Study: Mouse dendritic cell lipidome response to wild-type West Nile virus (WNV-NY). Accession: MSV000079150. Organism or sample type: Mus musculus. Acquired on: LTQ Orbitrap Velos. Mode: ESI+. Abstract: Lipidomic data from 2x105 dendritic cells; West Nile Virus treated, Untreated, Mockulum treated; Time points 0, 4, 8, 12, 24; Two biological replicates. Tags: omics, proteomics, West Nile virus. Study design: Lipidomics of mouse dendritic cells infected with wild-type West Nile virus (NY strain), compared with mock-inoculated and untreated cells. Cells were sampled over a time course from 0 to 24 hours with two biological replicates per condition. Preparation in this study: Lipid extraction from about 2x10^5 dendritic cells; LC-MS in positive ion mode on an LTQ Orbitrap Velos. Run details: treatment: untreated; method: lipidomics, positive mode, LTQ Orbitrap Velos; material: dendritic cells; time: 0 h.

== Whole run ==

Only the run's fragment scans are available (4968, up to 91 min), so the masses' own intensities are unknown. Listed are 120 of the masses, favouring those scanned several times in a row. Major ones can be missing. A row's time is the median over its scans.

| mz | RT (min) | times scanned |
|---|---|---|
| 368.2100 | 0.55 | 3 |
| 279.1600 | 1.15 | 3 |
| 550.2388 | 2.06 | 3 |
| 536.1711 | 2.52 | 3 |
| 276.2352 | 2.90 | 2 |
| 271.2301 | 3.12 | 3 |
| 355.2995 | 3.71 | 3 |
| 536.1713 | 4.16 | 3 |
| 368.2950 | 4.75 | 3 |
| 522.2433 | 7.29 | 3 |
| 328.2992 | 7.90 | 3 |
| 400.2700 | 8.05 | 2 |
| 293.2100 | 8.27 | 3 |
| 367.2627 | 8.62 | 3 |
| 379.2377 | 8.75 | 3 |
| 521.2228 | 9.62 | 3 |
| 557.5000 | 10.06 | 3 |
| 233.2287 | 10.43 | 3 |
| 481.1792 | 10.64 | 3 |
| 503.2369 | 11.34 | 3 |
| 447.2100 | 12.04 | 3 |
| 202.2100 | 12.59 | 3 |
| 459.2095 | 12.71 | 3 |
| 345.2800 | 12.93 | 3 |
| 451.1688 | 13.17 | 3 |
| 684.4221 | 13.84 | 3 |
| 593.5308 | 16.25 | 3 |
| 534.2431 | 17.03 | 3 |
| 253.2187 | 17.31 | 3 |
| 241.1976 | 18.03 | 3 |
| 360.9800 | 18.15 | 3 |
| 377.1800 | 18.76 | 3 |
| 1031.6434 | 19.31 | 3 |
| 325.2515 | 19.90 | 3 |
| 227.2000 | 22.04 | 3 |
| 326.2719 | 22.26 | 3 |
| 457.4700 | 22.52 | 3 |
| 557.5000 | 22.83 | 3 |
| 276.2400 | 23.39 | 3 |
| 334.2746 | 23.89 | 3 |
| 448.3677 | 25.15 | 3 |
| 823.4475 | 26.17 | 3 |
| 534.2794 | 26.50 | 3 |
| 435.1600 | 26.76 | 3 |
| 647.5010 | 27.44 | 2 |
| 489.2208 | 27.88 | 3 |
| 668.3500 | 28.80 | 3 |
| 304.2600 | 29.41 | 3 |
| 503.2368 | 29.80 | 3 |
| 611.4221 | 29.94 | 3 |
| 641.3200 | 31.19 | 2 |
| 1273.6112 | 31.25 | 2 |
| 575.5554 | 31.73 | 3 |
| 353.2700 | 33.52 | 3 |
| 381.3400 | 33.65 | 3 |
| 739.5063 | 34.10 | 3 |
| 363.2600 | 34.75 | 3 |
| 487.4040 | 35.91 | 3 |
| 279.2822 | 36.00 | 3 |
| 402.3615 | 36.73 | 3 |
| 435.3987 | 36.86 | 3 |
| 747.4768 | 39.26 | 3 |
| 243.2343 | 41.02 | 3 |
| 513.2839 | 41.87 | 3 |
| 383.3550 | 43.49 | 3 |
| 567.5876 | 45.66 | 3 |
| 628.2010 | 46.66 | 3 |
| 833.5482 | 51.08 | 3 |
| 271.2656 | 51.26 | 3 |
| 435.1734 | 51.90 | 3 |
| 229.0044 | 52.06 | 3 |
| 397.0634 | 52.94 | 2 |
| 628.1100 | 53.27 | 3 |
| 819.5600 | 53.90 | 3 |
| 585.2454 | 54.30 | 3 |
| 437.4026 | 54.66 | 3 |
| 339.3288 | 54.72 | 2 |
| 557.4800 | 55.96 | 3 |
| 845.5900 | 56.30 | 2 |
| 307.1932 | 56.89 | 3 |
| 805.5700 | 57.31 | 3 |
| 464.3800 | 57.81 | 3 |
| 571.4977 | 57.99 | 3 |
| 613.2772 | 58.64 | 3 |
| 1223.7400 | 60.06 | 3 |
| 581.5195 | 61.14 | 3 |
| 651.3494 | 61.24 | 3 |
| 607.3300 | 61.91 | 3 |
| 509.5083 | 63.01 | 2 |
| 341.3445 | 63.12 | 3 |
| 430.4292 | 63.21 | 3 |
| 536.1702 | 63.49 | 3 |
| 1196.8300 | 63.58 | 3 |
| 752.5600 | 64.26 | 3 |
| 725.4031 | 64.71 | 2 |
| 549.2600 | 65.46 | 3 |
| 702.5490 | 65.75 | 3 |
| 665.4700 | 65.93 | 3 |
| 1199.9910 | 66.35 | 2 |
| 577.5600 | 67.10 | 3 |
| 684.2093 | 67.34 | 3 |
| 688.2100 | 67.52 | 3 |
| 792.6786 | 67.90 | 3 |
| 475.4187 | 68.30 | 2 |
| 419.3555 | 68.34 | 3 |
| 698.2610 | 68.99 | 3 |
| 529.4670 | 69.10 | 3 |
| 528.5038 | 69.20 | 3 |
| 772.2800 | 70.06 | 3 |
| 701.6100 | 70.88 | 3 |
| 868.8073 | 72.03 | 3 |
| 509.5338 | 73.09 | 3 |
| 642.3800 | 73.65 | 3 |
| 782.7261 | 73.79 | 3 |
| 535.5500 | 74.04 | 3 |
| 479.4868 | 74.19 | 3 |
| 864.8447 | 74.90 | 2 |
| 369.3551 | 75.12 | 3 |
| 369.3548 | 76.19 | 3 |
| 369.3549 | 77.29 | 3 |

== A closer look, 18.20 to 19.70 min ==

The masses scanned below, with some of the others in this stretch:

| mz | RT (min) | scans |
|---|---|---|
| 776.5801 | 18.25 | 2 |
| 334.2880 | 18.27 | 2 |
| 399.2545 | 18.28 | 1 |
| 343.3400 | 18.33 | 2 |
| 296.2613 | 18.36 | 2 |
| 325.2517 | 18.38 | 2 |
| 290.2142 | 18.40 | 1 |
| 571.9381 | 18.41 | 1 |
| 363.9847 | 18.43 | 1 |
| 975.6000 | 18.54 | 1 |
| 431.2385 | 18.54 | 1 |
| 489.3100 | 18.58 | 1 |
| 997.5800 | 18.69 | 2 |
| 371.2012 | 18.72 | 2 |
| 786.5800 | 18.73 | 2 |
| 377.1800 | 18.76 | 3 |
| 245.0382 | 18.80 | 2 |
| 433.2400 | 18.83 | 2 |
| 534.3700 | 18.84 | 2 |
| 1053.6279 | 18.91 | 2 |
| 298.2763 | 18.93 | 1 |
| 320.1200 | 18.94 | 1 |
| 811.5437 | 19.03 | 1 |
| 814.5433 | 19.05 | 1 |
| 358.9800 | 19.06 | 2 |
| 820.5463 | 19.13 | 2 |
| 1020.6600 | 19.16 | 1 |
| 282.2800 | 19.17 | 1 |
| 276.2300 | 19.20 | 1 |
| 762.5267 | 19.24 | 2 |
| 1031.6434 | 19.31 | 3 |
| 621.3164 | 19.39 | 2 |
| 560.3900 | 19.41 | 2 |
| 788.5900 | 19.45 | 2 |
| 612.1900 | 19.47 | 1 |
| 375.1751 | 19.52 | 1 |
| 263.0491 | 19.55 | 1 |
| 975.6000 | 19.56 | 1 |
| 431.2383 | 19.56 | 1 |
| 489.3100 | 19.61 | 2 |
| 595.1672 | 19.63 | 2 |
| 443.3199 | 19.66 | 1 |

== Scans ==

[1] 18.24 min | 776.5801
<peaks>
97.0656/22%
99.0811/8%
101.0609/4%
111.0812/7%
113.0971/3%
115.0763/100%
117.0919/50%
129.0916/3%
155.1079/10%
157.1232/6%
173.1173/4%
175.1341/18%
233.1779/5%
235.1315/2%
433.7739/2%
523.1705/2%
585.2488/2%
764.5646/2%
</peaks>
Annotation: By mass alone: 155.1079 C9H15O2+, 117.0919 C6H13O2+, 115.0763 C6H11O2+, 111.0812 C7H11O+, 99.0811 C6H11O+, 97.0656 C6H9O+. No confident formula. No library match.

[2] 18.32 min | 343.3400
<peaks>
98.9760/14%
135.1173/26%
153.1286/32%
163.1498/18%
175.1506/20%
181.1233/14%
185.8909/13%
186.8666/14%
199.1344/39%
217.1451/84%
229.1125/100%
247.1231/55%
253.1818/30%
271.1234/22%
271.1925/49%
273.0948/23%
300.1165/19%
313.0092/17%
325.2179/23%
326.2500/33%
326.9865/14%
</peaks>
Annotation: By mass alone: 135.1173 C10H15+. No confident formula. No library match.

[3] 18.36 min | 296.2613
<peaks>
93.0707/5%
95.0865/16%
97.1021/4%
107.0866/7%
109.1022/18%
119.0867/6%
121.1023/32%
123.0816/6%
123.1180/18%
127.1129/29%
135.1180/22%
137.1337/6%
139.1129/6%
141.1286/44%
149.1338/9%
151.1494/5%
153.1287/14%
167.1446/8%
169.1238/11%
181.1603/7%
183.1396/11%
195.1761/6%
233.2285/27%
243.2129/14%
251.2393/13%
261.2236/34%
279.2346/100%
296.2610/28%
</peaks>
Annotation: The ion is C18H34NO2+.
Peaks: m/z 93.0707 C7H9+; m/z 95.0865 C7H11+; m/z 97.1021 C7H13+; m/z 107.0866 C8H11+; m/z 109.1022 C8H13+; m/z 119.0867 C9H11+; m/z 121.1023 C9H13+; m/z 123.0816 C8H11O+; m/z 123.1180 C9H15+; m/z 127.1129 C8H15O+; m/z 135.1180 C10H15+; m/z 137.1337 C10H17+; m/z 139.1129 C9H15O+; m/z 141.1286 C9H17O+; m/z 149.1338 C11H17+; m/z 151.1494 C11H19+; m/z 153.1287 C10H17O+; m/z 167.1446 C11H19O+; m/z 169.1238 C10H17O2+; m/z 181.1603 C12H21O+; m/z 183.1396 C11H19O2+; m/z 195.1761 C13H23O+; m/z 233.2285 C17H29+ (CH5NO2 lost); m/z 243.2129 C18H27+ (2 H2O + NH3 lost); m/z 251.2393 C17H31O+ (CH3NO lost); m/z 261.2236 C18H29O+ (H2O + NH3 lost); m/z 279.2346 C18H31O2+ (NH3 lost); m/z 296.2610 C18H34NO2+ precursor

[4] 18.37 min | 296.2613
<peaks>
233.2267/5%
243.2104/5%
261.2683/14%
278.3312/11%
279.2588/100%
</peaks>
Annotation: Best ion formula, uncertain: C18H34NO2+.

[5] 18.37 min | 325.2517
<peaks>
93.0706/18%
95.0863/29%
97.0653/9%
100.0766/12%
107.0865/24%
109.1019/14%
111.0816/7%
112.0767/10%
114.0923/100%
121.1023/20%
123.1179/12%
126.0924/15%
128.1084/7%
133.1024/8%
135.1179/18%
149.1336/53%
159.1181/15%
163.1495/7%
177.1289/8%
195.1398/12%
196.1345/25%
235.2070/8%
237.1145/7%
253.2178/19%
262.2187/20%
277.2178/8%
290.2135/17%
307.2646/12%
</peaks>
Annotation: Best ion formula, uncertain: C18H33N2O3+. This scan alone may not settle the call.
Peaks: m/z 93.0706 C7H9+; m/z 95.0863 C7H11+; m/z 97.0653 C6H9O+; m/z 100.0766 C5H10NO+; m/z 107.0865 C8H11+; m/z 109.1019 C8H13+; m/z 111.0816 C7H11O+; m/z 112.0767 C6H10NO+; m/z 114.0923 C6H12NO+; m/z 121.1023 C9H13+; m/z 123.1179 C9H15+; m/z 126.0924 C7H12NO+; m/z 128.1084 C7H14NO+; m/z 133.1024 C10H13+; m/z 135.1179 C10H15+; m/z 149.1336 C11H17+; m/z 159.1181 C12H15+; m/z 163.1495 C12H19+; m/z 177.1289 C12H17O+; m/z 195.1398 C12H19O2+; m/z 196.1345 C11H18NO2+; m/z 235.2070 C16H27O+ (C2H6N2O2 lost); m/z 253.2178 C16H29O2+ (C2H4N2O lost); m/z 262.2187 C17H28NO+ (CH5NO2 lost); m/z 290.2135 C18H28NO2+ (H2O + NH3 lost)

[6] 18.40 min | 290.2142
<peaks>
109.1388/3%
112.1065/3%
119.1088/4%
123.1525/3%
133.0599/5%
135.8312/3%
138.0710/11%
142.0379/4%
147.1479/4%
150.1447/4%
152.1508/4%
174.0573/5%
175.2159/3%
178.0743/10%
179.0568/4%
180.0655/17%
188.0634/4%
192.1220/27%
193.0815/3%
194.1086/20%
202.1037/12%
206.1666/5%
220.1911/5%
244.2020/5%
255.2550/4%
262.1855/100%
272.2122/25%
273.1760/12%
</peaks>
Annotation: Best ion formula, uncertain: C18H28NO2+. Some main peaks are unassigned, so the spectrum may be mixed.

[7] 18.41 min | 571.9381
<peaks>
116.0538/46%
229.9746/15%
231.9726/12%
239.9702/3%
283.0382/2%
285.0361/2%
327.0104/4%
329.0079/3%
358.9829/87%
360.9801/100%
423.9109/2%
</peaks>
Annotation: Likely inorganic or metal-containing ion.

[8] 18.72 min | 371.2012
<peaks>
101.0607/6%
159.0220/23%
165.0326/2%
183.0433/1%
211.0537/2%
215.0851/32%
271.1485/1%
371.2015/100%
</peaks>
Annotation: Likely metal adduct ion.

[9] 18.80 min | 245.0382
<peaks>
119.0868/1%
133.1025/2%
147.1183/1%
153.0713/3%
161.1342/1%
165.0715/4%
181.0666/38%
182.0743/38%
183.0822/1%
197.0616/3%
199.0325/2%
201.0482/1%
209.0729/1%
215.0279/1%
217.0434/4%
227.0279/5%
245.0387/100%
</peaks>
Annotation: Best ion formula, uncertain: C14H10ClO2+.
Peaks: m/z 153.0713 C12H9+ (C2HClO2 lost); m/z 165.0715 C13H9+ (CHClO2 lost); m/z 181.0666 C13H9O+ (CHClO lost); m/z 182.0743 C13H10O+•; m/z 197.0616 C13H9O2+ (CHCl lost); m/z 199.0325 C13H8Cl+ (CH2O2 lost); m/z 217.0434 C13H10ClO+ (CO lost); m/z 227.0279 C14H8ClO+ (H2O lost); m/z 245.0387 C14H10ClO2+ precursor

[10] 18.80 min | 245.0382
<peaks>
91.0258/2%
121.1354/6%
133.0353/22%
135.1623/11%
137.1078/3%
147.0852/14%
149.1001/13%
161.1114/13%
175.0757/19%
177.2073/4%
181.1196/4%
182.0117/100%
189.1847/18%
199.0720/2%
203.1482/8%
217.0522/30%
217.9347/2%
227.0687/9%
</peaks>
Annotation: Best ion formula, uncertain: C13H10O3P+. This ion alone may not settle the call. Some main peaks are unassigned, so the spectrum may be mixed.

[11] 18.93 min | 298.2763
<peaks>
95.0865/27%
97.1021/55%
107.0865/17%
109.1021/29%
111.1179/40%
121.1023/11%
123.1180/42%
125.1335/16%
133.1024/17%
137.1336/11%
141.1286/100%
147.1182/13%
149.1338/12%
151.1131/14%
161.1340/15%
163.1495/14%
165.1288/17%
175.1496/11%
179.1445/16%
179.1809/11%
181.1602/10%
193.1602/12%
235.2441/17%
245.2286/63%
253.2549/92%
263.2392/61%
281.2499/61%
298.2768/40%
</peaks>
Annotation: The ion is C18H36NO2+.
Peaks: m/z 95.0865 C7H11+; m/z 97.1021 C7H13+; m/z 107.0865 C8H11+; m/z 109.1021 C8H13+; m/z 111.1179 C8H15+; m/z 121.1023 C9H13+; m/z 123.1180 C9H15+; m/z 125.1335 C9H17+; m/z 133.1024 C10H13+; m/z 137.1336 C10H17+; m/z 141.1286 C9H17O+; m/z 147.1182 C11H15+; m/z 149.1338 C11H17+; m/z 151.1131 C10H15O+; m/z 161.1340 C12H17+; m/z 163.1495 C12H19+; m/z 179.1809 C13H23+; m/z 181.1602 C12H21O+; m/z 235.2441 C17H31+ (CH5NO2 lost); m/z 245.2286 C18H29+ (2 H2O + NH3 lost); m/z 253.2549 C17H33O+ (CH3NO lost); m/z 263.2392 C18H31O+ (H2O + NH3 lost); m/z 281.2499 C18H33O2+ (NH3 lost); m/z 298.2768 C18H36NO2+ precursor

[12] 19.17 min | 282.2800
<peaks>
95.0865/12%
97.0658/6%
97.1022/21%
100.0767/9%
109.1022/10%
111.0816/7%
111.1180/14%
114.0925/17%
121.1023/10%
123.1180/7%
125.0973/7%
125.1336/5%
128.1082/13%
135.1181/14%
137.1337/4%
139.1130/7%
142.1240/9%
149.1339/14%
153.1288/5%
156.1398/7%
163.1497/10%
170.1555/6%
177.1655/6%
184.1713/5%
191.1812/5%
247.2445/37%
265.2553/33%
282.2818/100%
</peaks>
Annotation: A weak lead: FA 18:1 amide, C18H35NO, [M+H]+.
Peaks: m/z 95.0865 C7H11+; m/z 97.0658 C6H9O+; m/z 97.1022 C7H13+; m/z 100.0767 C5H10NO+; m/z 109.1022 C8H13+; m/z 111.0816 C7H11O+; m/z 111.1180 C8H15+; m/z 114.0925 C6H12NO+; m/z 121.1023 C9H13+; m/z 123.1180 C9H15+; m/z 125.0973 C8H13O+; m/z 125.1336 C9H17+; m/z 128.1082 C7H14NO+; m/z 135.1181 C10H15+; m/z 137.1337 C10H17+; m/z 139.1130 C9H15O+; m/z 142.1240 C8H16NO+; m/z 149.1339 C11H17+; m/z 153.1288 C10H17O+; m/z 156.1398 C9H18NO+; m/z 170.1555 C10H20NO+; m/z 184.1713 C11H22NO+ (C7H14 lost); m/z 247.2445 C18H31+ (H2O + NH3 lost); m/z 265.2553 C18H33O+ (NH3 lost); m/z 282.2818 C18H36NO+ precursor

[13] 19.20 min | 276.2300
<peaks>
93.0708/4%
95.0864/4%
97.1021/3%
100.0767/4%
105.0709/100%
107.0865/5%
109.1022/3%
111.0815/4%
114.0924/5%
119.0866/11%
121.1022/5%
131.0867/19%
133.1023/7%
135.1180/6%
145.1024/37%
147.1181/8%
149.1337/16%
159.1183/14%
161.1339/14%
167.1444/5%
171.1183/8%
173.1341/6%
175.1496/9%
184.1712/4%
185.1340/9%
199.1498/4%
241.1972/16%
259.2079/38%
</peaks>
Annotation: By mass alone: 167.1444 C11H19O+, 114.0924 C6H12NO+. No confident formula. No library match.

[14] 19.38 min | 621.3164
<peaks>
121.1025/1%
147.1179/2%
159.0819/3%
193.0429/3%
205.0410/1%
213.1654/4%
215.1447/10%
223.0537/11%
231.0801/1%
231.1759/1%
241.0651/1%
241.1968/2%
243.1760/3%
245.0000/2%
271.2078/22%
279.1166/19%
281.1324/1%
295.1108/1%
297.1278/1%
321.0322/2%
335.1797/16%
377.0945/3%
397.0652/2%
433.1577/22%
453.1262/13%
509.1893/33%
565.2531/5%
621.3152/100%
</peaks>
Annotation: C33H51O7P2+; most likely C33H50O7P2 as [M+H]+. No structure assigned.
Peaks: m/z 121.1025 C9H13+; m/z 147.1179 C11H15+; m/z 159.0819 C11H11O+; m/z 213.1654 C16H21+; m/z 215.1447 C15H19O+; m/z 223.0537 C11H12O3P+; m/z 241.1968 C18H25+; m/z 243.1760 C17H23O+; m/z 245.0000 C5H11O7P2+; m/z 271.2078 C19H27O+; m/z 279.1166 C15H20O3P+; m/z 297.1278 C15H22O4P+; m/z 321.0322 C11H15O7P2+; m/z 335.1797 C19H28O3P+; m/z 377.0945 C15H23O7P2+; m/z 397.0652 C17H19O7P2+; m/z 433.1577 C19H31O7P2+; m/z 453.1262 C21H27O7P2+; m/z 509.1893 C25H35O7P2+; m/z 565.2531 C29H43O7P2+ (C4H8 lost); m/z 621.3152 C33H51O7P2+ precursor

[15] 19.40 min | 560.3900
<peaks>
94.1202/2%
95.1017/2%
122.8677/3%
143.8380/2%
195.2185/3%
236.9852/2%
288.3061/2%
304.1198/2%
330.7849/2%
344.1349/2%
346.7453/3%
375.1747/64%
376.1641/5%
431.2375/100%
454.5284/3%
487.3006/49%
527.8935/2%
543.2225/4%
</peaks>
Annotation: Formula candidates: C35H50N3O3+, score 0.24. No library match.

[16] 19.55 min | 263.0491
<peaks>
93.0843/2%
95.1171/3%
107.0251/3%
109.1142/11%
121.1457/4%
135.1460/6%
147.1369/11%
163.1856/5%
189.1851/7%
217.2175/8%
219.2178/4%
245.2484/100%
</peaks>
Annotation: Best ion formula, uncertain: C13H12O4P+. This scan alone may not settle the call. Some main peaks are unassigned, so the spectrum may be mixed.

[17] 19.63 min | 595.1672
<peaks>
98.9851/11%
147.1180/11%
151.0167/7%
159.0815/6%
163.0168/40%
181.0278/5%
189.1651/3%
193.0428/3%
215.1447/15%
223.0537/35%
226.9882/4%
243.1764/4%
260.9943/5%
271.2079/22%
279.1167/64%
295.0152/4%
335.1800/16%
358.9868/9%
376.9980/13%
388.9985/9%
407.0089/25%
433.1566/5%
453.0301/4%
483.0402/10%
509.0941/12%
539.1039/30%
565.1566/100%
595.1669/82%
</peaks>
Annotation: Precursor loses CH2O to 565.1566, C4H8 to 539.1039. By mass alone: 147.1180 C11H15+. Formula candidates: C25H32NaO15+, score 0.14. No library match.

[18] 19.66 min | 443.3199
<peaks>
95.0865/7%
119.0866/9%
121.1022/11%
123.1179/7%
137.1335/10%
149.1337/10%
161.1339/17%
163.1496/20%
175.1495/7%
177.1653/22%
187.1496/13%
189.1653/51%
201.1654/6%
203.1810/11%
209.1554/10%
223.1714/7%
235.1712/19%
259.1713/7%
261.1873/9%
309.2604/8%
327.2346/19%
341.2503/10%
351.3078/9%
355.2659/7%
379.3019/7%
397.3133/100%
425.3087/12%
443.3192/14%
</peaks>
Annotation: C28H43O4+; most likely C28H42O4 as [M+H]+. No structure assigned.
Peaks: m/z 95.0865 C7H11+; m/z 119.0866 C9H11+; m/z 121.1022 C9H13+; m/z 123.1179 C9H15+; m/z 137.1335 C10H17+; m/z 149.1337 C11H17+; m/z 161.1339 C12H17+; m/z 163.1496 C12H19+; m/z 175.1495 C13H19+; m/z 177.1653 C13H21+; m/z 187.1496 C14H19+; m/z 189.1653 C14H21+; m/z 201.1654 C15H21+; m/z 203.1810 C15H23+; m/z 209.1554 C13H21O2+; m/z 223.1714 C14H23O2+; m/z 235.1712 C15H23O2+; m/z 259.1713 C17H23O2+; m/z 261.1873 C17H25O2+; m/z 309.2604 C23H33+; m/z 327.2346 C22H31O2+; m/z 341.2503 C23H33O2+; m/z 351.3078 C26H39+ (C2H4O4 lost); m/z 355.2659 C24H35O2+ (C4H8O2 lost); m/z 379.3019 C27H39O+ (CH2O2 + H2O lost); m/z 397.3133 C27H41O2+ (CH2O2 lost); m/z 425.3087 C28H41O3+ (H2O lost); m/z 443.3192 C28H43O4+ precursor

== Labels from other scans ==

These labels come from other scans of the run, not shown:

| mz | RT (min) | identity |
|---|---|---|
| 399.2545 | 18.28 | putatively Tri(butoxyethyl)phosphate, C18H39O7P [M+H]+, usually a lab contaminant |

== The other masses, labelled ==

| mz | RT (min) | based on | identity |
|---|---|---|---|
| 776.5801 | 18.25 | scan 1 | no label |
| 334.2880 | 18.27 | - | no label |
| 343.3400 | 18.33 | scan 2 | no label |
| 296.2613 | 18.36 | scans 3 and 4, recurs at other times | C18H34NO2+ (perhaps background, or a peak's tail) |
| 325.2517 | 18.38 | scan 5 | tentatively C18H33N2O3+ |
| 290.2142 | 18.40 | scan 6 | tentatively C18H28NO2+ (the spectrum may be mixed) |
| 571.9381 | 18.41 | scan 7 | probably an inorganic or metal-containing ion |
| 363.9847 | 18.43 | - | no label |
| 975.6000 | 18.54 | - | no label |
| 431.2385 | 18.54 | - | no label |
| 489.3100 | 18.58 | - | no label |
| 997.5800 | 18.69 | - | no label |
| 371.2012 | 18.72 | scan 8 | probably a metal adduct ion |
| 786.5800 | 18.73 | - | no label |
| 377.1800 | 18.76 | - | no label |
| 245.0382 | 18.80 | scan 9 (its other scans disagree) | tentatively C14H10ClO2+ |
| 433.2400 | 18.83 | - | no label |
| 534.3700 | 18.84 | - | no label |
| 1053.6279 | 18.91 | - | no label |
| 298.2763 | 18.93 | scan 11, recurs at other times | C18H36NO2+ (perhaps background, or a peak's tail) |
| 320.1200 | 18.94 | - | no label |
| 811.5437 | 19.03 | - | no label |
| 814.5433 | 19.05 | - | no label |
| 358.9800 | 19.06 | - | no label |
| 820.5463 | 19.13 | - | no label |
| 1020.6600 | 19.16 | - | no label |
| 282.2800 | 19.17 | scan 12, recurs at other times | tentatively FA 18:1 amide, C18H35NO [M+H]+, usually a lab contaminant (perhaps background, or a peak's tail) |
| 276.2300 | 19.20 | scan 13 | no label |
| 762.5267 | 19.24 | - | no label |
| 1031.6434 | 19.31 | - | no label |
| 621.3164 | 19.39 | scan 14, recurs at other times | probably C33H50O7P2 [M+H]+ (perhaps background, or a peak's tail) |
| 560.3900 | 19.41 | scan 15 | no label |
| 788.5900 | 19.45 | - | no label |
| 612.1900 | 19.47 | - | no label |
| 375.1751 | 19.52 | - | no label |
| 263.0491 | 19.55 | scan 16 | tentatively C13H12O4P+ (the spectrum may be mixed) |
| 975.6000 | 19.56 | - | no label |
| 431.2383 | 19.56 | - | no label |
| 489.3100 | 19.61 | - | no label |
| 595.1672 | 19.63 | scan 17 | no label |
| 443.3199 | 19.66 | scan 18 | probably C28H42O4 [M+H]+ |